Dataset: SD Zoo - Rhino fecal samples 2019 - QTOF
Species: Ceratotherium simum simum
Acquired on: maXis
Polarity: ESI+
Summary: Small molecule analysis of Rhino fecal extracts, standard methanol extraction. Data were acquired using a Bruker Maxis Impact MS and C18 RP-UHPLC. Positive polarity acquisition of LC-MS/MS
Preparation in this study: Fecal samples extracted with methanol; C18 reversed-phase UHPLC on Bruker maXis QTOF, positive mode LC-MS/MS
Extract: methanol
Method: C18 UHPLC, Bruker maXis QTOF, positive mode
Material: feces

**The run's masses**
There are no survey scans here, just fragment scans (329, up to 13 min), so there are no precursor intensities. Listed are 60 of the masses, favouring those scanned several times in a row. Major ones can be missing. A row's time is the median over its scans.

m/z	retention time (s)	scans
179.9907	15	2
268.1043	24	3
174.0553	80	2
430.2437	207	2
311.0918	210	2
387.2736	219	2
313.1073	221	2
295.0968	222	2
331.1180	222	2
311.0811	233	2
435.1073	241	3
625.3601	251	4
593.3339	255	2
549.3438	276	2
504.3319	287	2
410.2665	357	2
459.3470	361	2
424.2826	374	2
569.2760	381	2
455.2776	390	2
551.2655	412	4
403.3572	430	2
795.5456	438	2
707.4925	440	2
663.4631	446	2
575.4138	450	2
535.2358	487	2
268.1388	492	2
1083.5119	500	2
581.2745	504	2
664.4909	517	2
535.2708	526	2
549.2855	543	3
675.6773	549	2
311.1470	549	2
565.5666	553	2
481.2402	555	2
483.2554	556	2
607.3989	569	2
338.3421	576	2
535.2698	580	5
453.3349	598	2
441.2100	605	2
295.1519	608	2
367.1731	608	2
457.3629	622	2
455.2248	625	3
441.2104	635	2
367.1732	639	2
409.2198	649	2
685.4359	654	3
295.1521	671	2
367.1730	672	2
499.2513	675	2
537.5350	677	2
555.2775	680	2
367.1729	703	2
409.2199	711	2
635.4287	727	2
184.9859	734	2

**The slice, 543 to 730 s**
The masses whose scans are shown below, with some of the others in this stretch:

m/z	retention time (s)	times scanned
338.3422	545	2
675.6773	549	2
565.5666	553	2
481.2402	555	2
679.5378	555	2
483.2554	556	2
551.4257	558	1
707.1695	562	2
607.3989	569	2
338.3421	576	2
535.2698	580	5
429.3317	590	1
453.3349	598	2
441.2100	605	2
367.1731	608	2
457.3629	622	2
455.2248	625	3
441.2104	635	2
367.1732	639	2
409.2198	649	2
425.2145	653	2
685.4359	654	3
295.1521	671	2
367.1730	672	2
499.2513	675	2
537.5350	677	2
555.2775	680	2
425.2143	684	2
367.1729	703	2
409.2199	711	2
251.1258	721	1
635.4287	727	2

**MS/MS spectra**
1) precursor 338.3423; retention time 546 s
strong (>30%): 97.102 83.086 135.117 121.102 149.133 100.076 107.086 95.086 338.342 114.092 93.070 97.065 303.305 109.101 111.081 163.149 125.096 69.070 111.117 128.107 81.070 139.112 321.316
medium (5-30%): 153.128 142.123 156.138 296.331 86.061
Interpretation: Ion formula C22H44NO+; adduct and structure open. (p = 1.00)

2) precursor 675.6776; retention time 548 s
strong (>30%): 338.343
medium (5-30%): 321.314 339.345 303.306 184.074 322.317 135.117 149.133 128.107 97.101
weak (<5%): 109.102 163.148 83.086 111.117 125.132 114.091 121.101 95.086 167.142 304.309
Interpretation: Ion formula C44H87N2O2+; adduct and structure open. (p = 0.99)

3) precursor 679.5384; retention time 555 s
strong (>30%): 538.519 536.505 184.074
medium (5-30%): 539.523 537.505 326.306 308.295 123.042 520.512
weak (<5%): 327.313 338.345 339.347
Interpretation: Ion formula C36H76N2O7P+; adduct and structure open. (p = 0.97) Class: Organic phosphoric acids and derivatives.

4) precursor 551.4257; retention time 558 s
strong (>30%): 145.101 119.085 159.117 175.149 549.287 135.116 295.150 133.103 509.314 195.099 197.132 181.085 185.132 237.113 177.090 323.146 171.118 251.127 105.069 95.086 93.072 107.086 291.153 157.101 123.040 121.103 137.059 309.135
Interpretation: Ion formula probably C40H55O+.

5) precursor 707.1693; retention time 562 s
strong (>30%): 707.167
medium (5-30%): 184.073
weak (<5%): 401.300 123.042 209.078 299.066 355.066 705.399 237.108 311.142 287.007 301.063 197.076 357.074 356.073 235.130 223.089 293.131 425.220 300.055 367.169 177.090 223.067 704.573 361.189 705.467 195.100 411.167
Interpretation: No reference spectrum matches. No formula scored well.

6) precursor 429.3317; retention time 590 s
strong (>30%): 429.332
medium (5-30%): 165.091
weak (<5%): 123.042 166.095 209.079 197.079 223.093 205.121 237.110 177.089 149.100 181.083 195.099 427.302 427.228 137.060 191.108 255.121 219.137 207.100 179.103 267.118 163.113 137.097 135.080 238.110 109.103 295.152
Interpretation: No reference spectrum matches. No formula scored well. Small ions: 163.113 C11H15O+, 137.097 C9H13O+.

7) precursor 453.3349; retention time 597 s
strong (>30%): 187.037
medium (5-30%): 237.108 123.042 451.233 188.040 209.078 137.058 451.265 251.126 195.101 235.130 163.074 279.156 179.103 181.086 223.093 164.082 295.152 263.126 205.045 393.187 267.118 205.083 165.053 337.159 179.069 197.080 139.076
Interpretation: Ion formula probably C28H46NaO3+. (p = 0.54)

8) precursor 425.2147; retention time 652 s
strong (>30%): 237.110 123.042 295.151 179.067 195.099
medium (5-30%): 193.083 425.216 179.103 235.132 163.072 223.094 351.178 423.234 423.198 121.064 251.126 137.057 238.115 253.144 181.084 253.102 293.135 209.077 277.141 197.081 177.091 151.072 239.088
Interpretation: Ion C20H34NaO8+, likely [M+Na]+ of C20H34O8; structure open. (p = 0.90)

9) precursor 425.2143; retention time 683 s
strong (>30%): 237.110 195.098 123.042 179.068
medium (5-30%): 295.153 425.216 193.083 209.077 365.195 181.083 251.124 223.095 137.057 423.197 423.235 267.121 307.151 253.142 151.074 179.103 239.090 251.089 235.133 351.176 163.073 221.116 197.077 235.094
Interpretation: Ion C20H34NaO8+, likely [M+Na]+ of C20H34O8; structure open. (p = 0.90)

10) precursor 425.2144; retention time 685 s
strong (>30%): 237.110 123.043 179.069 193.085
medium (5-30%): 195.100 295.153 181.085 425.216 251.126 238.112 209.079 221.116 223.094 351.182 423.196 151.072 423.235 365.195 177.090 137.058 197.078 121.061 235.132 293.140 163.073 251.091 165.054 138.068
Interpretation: Ion C20H34NaO8+, likely [M+Na]+ of C20H34O8; structure open. (p = 0.91)

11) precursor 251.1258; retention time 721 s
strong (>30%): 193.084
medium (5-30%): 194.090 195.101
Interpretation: Ion C12H20NaO4+, likely [M+Na]+ of C12H20O4; structure open. (p = 0.73)

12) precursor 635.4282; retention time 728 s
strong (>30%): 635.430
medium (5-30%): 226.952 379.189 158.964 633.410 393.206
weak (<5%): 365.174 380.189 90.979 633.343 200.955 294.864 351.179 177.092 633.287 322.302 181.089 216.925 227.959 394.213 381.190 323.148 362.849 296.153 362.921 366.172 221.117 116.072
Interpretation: Ion formula probably C38H60NaO6+.

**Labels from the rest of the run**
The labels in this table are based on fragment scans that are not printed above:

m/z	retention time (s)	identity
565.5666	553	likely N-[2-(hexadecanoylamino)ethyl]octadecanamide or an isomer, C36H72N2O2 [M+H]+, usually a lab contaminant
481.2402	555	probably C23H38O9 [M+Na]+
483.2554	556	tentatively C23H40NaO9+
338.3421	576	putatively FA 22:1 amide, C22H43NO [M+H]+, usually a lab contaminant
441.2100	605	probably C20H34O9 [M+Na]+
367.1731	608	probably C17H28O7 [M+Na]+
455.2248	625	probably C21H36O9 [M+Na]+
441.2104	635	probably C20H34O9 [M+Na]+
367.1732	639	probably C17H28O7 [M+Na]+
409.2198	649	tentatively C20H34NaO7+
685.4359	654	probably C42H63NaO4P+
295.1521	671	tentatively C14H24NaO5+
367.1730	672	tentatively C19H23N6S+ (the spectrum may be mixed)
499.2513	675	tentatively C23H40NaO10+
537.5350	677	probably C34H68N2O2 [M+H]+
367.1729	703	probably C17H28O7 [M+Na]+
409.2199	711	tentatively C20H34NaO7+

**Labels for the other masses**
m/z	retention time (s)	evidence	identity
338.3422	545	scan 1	C22H44NO+
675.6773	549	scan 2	C44H87N2O2+
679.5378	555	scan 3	C36H76N2O7P+
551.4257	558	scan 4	tentatively C40H55O+
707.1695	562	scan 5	not assigned
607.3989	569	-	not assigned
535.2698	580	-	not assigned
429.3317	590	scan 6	not assigned
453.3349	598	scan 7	tentatively C28H46NaO3+
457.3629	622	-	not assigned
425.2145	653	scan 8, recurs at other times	probably C20H34O8 [M+Na]+ (perhaps background, or a peak's tail)
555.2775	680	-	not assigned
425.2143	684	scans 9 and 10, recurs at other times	probably C20H34O8 [M+Na]+ (perhaps background, or a peak's tail)
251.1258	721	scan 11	probably C12H20O4 [M+Na]+
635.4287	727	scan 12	tentatively C38H60NaO6+